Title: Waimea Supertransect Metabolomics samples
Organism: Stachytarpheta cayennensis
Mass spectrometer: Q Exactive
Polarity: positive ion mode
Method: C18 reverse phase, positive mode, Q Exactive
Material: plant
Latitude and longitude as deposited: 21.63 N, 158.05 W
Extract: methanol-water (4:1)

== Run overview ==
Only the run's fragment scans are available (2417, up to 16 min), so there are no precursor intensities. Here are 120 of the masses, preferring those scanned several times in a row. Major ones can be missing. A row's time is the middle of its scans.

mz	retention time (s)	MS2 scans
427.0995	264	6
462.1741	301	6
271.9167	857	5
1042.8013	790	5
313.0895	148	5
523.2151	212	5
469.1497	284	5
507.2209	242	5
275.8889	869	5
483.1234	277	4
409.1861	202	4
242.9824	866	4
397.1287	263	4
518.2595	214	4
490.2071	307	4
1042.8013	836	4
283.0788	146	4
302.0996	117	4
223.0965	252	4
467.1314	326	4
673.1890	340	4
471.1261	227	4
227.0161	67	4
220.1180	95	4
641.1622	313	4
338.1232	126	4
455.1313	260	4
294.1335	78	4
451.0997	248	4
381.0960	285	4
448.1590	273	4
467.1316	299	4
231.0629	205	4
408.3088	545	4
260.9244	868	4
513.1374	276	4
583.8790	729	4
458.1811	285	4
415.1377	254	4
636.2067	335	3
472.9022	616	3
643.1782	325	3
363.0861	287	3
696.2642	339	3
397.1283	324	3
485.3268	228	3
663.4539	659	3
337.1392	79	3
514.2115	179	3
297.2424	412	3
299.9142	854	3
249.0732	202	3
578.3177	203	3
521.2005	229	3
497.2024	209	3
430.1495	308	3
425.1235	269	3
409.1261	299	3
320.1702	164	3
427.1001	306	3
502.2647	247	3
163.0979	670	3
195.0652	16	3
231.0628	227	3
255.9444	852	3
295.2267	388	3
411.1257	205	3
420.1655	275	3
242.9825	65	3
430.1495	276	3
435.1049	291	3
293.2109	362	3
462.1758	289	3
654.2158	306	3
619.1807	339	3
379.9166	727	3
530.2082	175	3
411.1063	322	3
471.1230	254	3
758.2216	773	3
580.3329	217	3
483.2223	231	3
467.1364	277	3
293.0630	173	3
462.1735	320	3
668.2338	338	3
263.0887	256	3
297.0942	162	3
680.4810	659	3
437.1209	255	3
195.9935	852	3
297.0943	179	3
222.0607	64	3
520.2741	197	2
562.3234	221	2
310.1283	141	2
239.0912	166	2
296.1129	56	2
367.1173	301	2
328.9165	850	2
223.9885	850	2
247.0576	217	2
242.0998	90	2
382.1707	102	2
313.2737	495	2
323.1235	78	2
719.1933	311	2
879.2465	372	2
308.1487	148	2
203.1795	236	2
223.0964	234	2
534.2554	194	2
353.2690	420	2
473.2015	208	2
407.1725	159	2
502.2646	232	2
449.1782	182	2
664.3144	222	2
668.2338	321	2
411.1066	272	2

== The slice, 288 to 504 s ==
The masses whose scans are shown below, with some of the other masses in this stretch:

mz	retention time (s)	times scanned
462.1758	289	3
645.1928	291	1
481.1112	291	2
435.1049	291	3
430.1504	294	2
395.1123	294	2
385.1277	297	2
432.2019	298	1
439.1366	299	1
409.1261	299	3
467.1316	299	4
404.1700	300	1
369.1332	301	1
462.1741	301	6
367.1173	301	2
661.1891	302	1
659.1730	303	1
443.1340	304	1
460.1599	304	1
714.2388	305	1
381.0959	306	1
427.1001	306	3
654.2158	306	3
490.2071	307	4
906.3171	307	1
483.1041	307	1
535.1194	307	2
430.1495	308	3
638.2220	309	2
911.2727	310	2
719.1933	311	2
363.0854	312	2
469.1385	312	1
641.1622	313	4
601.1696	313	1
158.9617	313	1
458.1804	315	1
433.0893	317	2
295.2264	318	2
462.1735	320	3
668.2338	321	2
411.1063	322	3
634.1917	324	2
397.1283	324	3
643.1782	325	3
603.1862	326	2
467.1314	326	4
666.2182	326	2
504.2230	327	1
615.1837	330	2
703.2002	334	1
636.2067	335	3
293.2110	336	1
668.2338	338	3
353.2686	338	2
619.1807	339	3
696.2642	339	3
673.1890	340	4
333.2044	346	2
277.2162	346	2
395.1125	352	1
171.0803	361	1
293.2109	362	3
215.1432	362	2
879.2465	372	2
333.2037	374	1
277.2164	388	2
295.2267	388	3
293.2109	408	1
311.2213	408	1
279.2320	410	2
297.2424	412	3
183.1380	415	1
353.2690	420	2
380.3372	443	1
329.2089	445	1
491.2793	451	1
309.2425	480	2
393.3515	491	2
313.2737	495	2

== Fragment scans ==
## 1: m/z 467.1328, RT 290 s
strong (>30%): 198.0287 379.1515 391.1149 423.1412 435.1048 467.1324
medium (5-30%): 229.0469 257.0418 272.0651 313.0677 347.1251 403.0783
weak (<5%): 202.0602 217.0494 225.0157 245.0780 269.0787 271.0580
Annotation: Likely formula C23H24O9 ([M+Na]+, ion C23H24NaO9+). Estimated probability 0.97.
Peaks: 467.1324 precursor | 435.1048 C22H20NaO8+ loss of CH4O | 423.1412 C22H24NaO7+ loss of CO2 | 391.1149 C21H20NaO6+ loss of C2H4O3 | 379.1515 C21H24NaO5+ loss of C2O4 | 347.1251 C20H20NaO4+ | 271.0580 C13H12NaO5+ | 257.0418 C12H10NaO5+ | 229.0469 C11H10NaO4+ | 198.0287 C10H7NaO3+•

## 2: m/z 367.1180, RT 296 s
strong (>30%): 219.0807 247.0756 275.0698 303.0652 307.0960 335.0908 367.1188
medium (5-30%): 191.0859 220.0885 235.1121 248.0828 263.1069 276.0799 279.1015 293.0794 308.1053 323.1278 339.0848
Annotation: Composition C21H19O6+; not identified further.

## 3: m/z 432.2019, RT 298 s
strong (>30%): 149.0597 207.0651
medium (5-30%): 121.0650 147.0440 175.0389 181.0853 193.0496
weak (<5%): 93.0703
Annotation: Likely formula C23H26O7 ([M+NH4]+, ion C23H30NO7+). Estimated probability 0.88.
Peaks: 207.0651 C11H11O4+ | 193.0496 C10H9O4+ | 175.0389 C10H7O3+ | 149.0597 C9H9O2+ | 147.0440 C9H7O2+ | 121.0650 C8H9O+ | 93.0703 C7H9+

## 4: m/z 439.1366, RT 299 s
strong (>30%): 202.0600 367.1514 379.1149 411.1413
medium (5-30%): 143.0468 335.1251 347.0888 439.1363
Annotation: Likely formula C22H24O8 ([M+Na]+, ion C22H24NaO8+). Estimated probability 0.81.
Peaks: 439.1363 precursor | 411.1413 C21H24NaO7+ loss of CO | 379.1149 C20H20NaO6+ loss of C2H4O2 | 367.1514 C20H24NaO5+ loss of C2O3 | 347.0888 C19H16NaO5+ loss of C3H8O3 | 202.0600 C10H11NaO3+• | 143.0468 C8H8NaO+

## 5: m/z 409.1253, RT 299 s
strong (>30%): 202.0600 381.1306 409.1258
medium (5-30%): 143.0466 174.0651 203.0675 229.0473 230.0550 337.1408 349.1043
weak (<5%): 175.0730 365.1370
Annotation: Likely formula C21H22O7 ([M+Na]+, ion C21H22NaO7+). Estimated probability 0.86.
Peaks: 409.1258 precursor | 381.1306 C20H22NaO6+ loss of CO | 349.1043 C19H18NaO5+ loss of C2H4O2 | 337.1408 C19H22NaO4+ loss of C2O3 | 230.0550 C11H11NaO4+• | 229.0473 C11H10NaO4+ | 203.0675 C10H12NaO3+ | 202.0600 C10H11NaO3+• | 143.0466 C8H8NaO+

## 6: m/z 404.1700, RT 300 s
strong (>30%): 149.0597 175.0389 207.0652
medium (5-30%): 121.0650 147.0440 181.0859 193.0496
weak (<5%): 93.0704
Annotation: Elutes with scan 5, and the two masses fit one molecule, C21H22O7, as [M+Na]+ there and [M+NH4]+ here. The ion is then C21H26NO7+.
Peaks: 207.0652 C11H11O4+ | 193.0496 C10H9O4+ | 181.0859 C10H13O3+ | 175.0389 C10H7O3+ | 149.0597 C9H9O2+ | 147.0440 C9H7O2+ | 121.0650 C8H9O+ | 93.0704 C7H9+

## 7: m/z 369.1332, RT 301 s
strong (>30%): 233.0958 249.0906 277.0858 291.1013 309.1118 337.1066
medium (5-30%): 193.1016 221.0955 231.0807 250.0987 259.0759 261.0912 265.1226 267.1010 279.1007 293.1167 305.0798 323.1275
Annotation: Likely formula C21H20O6 ([M+H]+, ion C21H21O6+). Estimated probability 0.85.
Peaks: 323.1275 C20H19O4+ loss of CH2O2 | 291.1013 C19H15O3+ loss of C2H6O3 | 277.0858 C18H13O3+ loss of C3H8O3 | 265.1226 C18H17O2+ | 261.0912 C18H13O2+ | 259.0759 C18H11O2+ | 249.0906 C17H13O2+ | 233.0958 C17H13O+ | 231.0807 C17H11O+ | 193.1016 C15H13+
Candidates for C21H20O6 [M+H]+, with the chance of each: COC(=O)C1=C(C(=O)OC)C2(C3=C(C)C(=O)c4ccccc43)CCC1(C)O2: 0.10 | something else: 0.90

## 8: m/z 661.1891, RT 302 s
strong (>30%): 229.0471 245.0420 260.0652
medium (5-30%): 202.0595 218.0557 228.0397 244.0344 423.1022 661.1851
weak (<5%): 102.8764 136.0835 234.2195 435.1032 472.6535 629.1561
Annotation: Ion formula probably C33H34NaO13+. Another ion of the same compound would help confirm this. Estimated probability 0.86.
Peaks: 661.1851 precursor | 260.0652 C12H13NaO5+• | 245.0420 C11H10NaO5+ | 244.0344 C11H9NaO5+• | 229.0471 C11H10NaO4+ | 228.0397 C11H9NaO4+•

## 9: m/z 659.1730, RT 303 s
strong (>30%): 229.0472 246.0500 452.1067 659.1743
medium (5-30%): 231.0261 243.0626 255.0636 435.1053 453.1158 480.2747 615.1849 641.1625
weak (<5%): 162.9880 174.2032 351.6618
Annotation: Likely formula C33H32O13 ([M+Na]+, ion C33H32NaO13+). Another ion of the same compound would help confirm this. Estimated probability 0.86.
Peaks: 659.1743 precursor | 641.1625 C33H30NaO12+ loss of H2O | 615.1849 C32H32NaO11+ loss of CO2 | 453.1158 C22H22NaO9+ | 435.1053 C22H20NaO8+ | 255.0636 C13H12NaO4+ | 246.0500 C11H11NaO5+• | 243.0626 C12H12NaO4+ | 231.0261 C10H8NaO5+ | 229.0472 C11H10NaO4+ | 162.9880 C4H3O7+

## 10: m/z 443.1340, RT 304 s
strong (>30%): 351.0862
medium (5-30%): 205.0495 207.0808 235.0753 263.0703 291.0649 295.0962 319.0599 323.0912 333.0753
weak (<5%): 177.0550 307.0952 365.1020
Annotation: Composition C23H23O9+; not identified further. Another ion of the same compound would help confirm this. Estimated probability 0.96.
Peaks: 351.0862 C20H15O6+ loss of C3H8O3 | 323.0912 C19H15O5+ | 295.0962 C18H15O4+ | 291.0649 C18H11O4+ | 263.0703 C17H11O3+ | 235.0753 C16H11O2+ | 207.0808 C15H11O+ | 205.0495 C11H9O4+

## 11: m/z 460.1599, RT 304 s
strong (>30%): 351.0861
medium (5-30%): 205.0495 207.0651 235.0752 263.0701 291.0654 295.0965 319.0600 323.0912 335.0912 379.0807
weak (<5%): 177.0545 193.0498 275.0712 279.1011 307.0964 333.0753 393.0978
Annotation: Likely formula C23H22O9 ([M+NH4]+, ion C23H26NO9+). Estimated probability 0.99.
Peaks: 393.0978 C22H17O7+ | 351.0861 C20H15O6+ | 335.0912 C20H15O5+ | 323.0912 C19H15O5+ | 307.0964 C19H15O4+ | 295.0965 C18H15O4+ | 263.0701 C17H11O3+ | 235.0752 C16H11O2+ | 207.0651 C11H11O4+ | 205.0495 C11H9O4+

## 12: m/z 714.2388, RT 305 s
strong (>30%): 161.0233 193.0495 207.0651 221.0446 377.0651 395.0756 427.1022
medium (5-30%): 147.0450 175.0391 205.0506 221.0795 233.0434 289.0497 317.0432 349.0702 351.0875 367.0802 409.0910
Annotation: Likely formula C35H36O15 ([M+NH4]+, ion C35H40NO15+). Estimated probability 0.90.
Peaks: 427.1022 C22H19O9+ | 351.0875 C20H15O6+ | 221.0446 C11H9O5+ | 207.0651 C11H11O4+ | 205.0506 C11H9O4+ | 193.0495 C10H9O4+ | 175.0391 C10H7O3+ | 161.0233 C9H5O3+ | 147.0450 C9H7O2+

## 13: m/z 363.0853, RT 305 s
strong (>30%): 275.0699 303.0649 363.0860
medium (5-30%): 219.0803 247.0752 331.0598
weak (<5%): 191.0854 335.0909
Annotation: Ion formula probably C21H15O6+. Estimated probability 0.81.
Peaks: 363.0860 precursor | 331.0598 C20H11O5+ loss of CH4O | 303.0649 C19H11O4+ loss of C2H4O2 | 275.0699 C18H11O3+ loss of C3H4O3 | 247.0752 C17H11O2+ | 219.0803 C16H11O+ | 191.0854 C15H11+

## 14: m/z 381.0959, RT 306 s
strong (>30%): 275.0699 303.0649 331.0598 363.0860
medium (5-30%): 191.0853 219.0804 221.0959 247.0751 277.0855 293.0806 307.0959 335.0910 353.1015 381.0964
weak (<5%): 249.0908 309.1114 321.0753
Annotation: Ion formula probably C21H17O7+. Estimated probability 0.66.
Peaks: 381.0964 precursor | 331.0598 C20H11O5+ | 303.0649 C19H11O4+ loss of C2H6O3 | 293.0806 C18H13O4+ loss of C3H4O3 | 275.0699 C18H11O3+ | 249.0908 C17H13O2+ | 247.0751 C17H11O2+ | 221.0959 C16H13O+ | 219.0804 C16H11O+ | 191.0853 C15H11+

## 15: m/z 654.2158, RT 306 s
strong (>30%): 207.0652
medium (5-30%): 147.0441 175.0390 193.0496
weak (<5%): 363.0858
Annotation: Comes out with scan 9, and the two masses fit one molecule, C33H32O13, as [M+Na]+ there and [M+NH4]+ here. The ion is then C33H36NO13+.
Peaks: 207.0652 C11H11O4+ | 193.0496 C10H9O4+ | 175.0390 C10H7O3+ | 147.0441 C9H7O2+

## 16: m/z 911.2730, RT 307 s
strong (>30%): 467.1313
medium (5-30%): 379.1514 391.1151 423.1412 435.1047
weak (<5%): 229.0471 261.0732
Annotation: Ion formula probably C46H48NaO18+. Estimated probability 0.81.
Peaks: 467.1313 C23H24NaO9+ | 435.1047 C22H20NaO8+ | 423.1412 C22H24NaO7+ | 391.1151 C21H20NaO6+ | 379.1514 C21H24NaO5+

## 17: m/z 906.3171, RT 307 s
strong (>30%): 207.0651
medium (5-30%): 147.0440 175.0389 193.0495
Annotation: Ion formula probably C46H52NO18+. Another ion of the same compound would help confirm this. Estimated probability 0.79.
Peaks: 207.0651 C11H11O4+ | 193.0495 C10H9O4+ | 175.0389 C10H7O3+ | 147.0440 C9H7O2+

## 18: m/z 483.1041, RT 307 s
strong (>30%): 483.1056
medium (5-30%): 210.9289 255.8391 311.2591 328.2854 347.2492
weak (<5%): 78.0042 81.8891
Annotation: Ion formula probably C23H24KO9+. Another ion of the same compound would help confirm this.

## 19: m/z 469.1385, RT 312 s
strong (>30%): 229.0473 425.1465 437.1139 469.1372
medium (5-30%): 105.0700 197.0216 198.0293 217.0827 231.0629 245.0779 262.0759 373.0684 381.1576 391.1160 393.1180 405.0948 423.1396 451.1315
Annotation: Losses from the precursor: CH4O to 437.1139. Small ions: 105.0700 C8H9+. Formula: undetermined. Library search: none.

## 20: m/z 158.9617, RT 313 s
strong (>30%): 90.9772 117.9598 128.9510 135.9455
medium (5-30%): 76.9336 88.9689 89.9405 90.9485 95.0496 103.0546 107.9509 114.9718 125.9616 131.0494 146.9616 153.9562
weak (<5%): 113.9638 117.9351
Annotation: Reads as salt cluster ion. Estimated probability 0.80.

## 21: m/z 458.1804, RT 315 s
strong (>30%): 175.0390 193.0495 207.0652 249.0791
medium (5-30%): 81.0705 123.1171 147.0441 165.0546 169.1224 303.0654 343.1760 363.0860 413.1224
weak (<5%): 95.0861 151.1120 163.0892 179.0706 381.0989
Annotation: Losses from the precursor: C2H7N to 413.1224. Formula candidates: C24H28NO8+ 0.73. If C24H28NO8+: peaks explained: 363.0860 C21H15O6+, 207.0652 C11H11O4+, 193.0495 C10H9O4+, 179.0706 C10H11O3+, 175.0390 C10H7O3+, 169.1224 C10H17O2+, 165.0546 C9H9O3+, 151.1120 C10H15O+, 147.0441 C9H7O2+, 123.1171 C9H15+, 81.0705 C6H9+. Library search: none.

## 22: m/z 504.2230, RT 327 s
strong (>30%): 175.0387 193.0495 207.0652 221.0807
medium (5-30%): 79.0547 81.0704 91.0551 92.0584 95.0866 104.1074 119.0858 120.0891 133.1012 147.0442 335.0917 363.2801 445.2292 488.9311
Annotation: Small ions: 133.1012 C10H13+, 119.0858 C9H11+, 104.1074 C5H14NO+, 81.0704 C6H9+, 79.0547 C6H7+. Commonly read as 104.1074 (choline), though other structures fit. Formula: undetermined. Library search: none.

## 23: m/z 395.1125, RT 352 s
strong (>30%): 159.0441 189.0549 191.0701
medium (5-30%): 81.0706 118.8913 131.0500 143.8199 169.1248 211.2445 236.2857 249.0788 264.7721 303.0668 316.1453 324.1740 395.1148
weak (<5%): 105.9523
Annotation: Ion formula probably C22H19O7+. Estimated probability 0.87.
Peaks: 395.1148 precursor | 303.0668 C19H11O4+ loss of C3H8O3 | 191.0701 C11H11O3+ | 189.0549 C11H9O3+ | 159.0441 C10H7O2+ | 131.0500 C9H7O+ | 81.0706 C6H9+
Candidates for C22H18O7 [M+H]+, with the chance of each: COC1CC(=O)c2cccc3c2C12Oc1cccc4c1C(O3)(O2)C(OC)CC4=O (in silico): 0.10 | something else: 0.90

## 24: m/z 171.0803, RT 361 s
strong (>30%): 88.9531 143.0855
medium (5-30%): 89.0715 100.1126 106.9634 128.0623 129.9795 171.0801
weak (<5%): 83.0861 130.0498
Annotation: Composition C12H11O+; not identified further. A better scan would help confirm this. Much of the strong signal is not assigned to this ion.

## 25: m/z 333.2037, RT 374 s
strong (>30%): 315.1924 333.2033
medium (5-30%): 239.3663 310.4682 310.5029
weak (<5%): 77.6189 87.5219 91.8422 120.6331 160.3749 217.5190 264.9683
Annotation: Composition C18H30NaO4+; not identified further. Another ion of the same compound would help confirm this.

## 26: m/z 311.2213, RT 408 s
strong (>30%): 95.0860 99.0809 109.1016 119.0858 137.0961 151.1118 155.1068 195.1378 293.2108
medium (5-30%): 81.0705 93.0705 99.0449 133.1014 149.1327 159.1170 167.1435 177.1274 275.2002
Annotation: Composition C18H31O4+; not identified further. Estimated probability 1.00.
Peaks: 275.2002 C18H27O2+ loss of 2 H2O | 195.1378 C12H19O2+ | 177.1274 C12H17O+ | 167.1435 C11H19O+ | 159.1170 C12H15+ | 155.1068 C9H15O2+ | 151.1118 C10H15O+ | 149.1327 C11H17+ | 137.0961 C9H13O+ | 133.1014 C10H13+ | 119.0858 C9H11+ | 109.1016 C8H13+ | 99.0809 C6H11O+ | 99.0449 C5H7O2+ | 95.0860 C7H11+ | 93.0705 C7H9+ | 81.0705 C6H9+

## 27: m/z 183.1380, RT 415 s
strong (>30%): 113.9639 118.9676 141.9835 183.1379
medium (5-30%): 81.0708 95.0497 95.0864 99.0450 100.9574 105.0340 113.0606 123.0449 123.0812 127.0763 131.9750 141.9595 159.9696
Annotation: Ion formula probably C11H19O2+. Another ion of the same compound would help confirm this. Much of the strong signal is not assigned to this ion.

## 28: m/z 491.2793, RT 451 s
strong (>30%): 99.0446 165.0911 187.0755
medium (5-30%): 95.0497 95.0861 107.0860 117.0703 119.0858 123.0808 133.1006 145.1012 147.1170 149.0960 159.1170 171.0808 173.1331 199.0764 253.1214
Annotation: Formula candidates: C31H39O5+ 0.84. If C31H39O5+: assigned product ions: 199.0764 C13H11O2+, 187.0755 C12H11O2+, 173.1331 C13H17+, 171.0808 C12H11O+, 165.0911 C10H13O2+, 159.1170 C12H15+, 149.0960 C10H13O+, 147.1170 C11H15+, 145.1012 C11H13+, 133.1006 C10H13+, 123.0808 C8H11O+, 119.0858 C9H11+, 117.0703 C9H9+, 107.0860 C8H11+, 99.0446 C5H7O2+, 95.0861 C7H11+, 95.0497 C6H7O+. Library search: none.

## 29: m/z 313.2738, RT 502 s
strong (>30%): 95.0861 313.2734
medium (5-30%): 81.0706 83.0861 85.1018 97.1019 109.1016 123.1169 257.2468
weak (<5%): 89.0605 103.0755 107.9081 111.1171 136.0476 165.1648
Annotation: A weak lead: MG 16:0, C19H38O4, [M+H-H2O]+. Estimated probability 0.59.
Peaks: 313.2734 precursor | 165.1648 C12H21+ | 123.1169 C9H15+ | 111.1171 C8H15+ | 109.1016 C8H13+ | 103.0755 C5H11O2+ | 97.1019 C7H13+ | 95.0861 C7H11+ | 85.1018 C6H13+ | 83.0861 C6H11+ | 81.0706 C6H9+

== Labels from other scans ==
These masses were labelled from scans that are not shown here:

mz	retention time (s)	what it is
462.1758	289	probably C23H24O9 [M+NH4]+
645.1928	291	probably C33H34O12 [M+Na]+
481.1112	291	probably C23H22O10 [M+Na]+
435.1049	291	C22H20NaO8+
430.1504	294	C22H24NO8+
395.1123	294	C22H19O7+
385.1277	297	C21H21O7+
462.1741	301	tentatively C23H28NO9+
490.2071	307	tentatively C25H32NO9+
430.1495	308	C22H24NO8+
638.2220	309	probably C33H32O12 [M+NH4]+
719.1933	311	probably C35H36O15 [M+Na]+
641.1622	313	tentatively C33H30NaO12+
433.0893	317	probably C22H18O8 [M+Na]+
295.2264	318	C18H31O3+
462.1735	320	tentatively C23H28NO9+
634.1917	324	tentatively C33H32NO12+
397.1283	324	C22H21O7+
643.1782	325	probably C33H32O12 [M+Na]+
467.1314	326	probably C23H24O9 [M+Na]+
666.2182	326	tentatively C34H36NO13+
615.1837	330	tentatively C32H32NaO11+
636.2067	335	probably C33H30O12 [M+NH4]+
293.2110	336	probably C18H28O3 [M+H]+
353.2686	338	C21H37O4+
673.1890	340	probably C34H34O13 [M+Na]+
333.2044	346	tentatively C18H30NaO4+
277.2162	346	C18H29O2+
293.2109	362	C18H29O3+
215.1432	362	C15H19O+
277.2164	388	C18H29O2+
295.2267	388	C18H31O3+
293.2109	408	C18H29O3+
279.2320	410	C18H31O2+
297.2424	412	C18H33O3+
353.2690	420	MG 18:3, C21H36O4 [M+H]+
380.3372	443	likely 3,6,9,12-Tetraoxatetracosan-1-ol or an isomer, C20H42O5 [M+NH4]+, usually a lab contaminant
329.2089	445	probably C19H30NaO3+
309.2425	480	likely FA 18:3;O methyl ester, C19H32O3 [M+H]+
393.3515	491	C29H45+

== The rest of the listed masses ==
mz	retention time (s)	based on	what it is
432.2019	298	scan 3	probably C23H26O7 [M+NH4]+
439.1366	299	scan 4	probably C22H24O8 [M+Na]+
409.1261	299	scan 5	probably C21H22O7 [M+Na]+
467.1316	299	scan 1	probably C23H24O9 [M+Na]+
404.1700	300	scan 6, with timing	probably [M+NH4]+ of the molecule that gives 409.1261 (C21H22O7)
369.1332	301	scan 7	probably C21H20O6 [M+H]+
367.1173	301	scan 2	probably C21H19O6+
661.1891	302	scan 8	tentatively C33H34NaO13+
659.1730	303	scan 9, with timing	probably [M+Na]+ of the molecule that gives 654.2158 (C33H32O13)
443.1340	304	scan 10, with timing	probably [M+H]+ of the molecule that gives 460.1599 (C23H22O9)
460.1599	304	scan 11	probably C23H22O9 [M+NH4]+
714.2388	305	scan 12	probably C35H36O15 [M+NH4]+
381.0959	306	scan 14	tentatively C21H17O7+
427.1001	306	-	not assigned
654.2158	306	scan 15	probably C33H32O13 [M+NH4]+
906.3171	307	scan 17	tentatively C46H52NO18+
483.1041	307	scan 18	tentatively C23H24KO9+
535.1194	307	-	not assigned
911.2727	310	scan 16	tentatively C46H48NaO18+
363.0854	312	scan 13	tentatively C21H15O6+
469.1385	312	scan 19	not assigned
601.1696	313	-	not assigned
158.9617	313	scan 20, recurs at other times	probably a salt cluster ion (perhaps background, or a peak's tail)
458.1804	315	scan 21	not assigned
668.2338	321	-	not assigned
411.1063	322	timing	probably [M+H]+ of the molecule that gives 433.0893 (C22H18O8)
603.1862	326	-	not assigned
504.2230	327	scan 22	not assigned
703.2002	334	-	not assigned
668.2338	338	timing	probably [M+NH4]+ of the molecule that gives 673.1890 (C34H34O13)
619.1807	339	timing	probably [M+H]+ of the molecule that gives 636.2067 (C33H30O12)
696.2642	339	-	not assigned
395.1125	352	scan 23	tentatively C22H19O7+
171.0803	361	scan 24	probably C12H11O+ (the spectrum may be mixed)
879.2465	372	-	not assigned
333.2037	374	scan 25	probably C18H30NaO4+
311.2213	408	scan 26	C18H31O4+
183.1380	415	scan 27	tentatively C11H19O2+ (the spectrum may be mixed)
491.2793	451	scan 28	not assigned
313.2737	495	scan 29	tentatively MG 16:0, C19H38O4 [M+H-H2O]+

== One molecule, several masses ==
- At 299 s, 2 masses probably come from one molecule, C21H22O7: 409.1261 [M+Na]+ and 404.1700 [M+NH4]+.
- At 304 s, 2 masses probably come from one molecule, C23H22O9: 460.1599 [M+NH4]+ and 443.1340 [M+H]+.
- At 306 s, 2 masses probably come from one molecule, C33H32O13: 654.2158 [M+NH4]+ and 659.1730 [M+Na]+.
- At 317 s, 2 masses probably come from one molecule, C22H18O8: 433.0893 [M+Na]+ and 411.1063 [M+H]+.
- At 335 s, 2 masses probably come from one molecule, C33H30O12: 636.2067 [M+NH4]+ and 619.1807 [M+H]+.
- At 340 s, 2 masses probably come from one molecule, C34H34O13: 673.1890 [M+Na]+ and 668.2338 [M+NH4]+.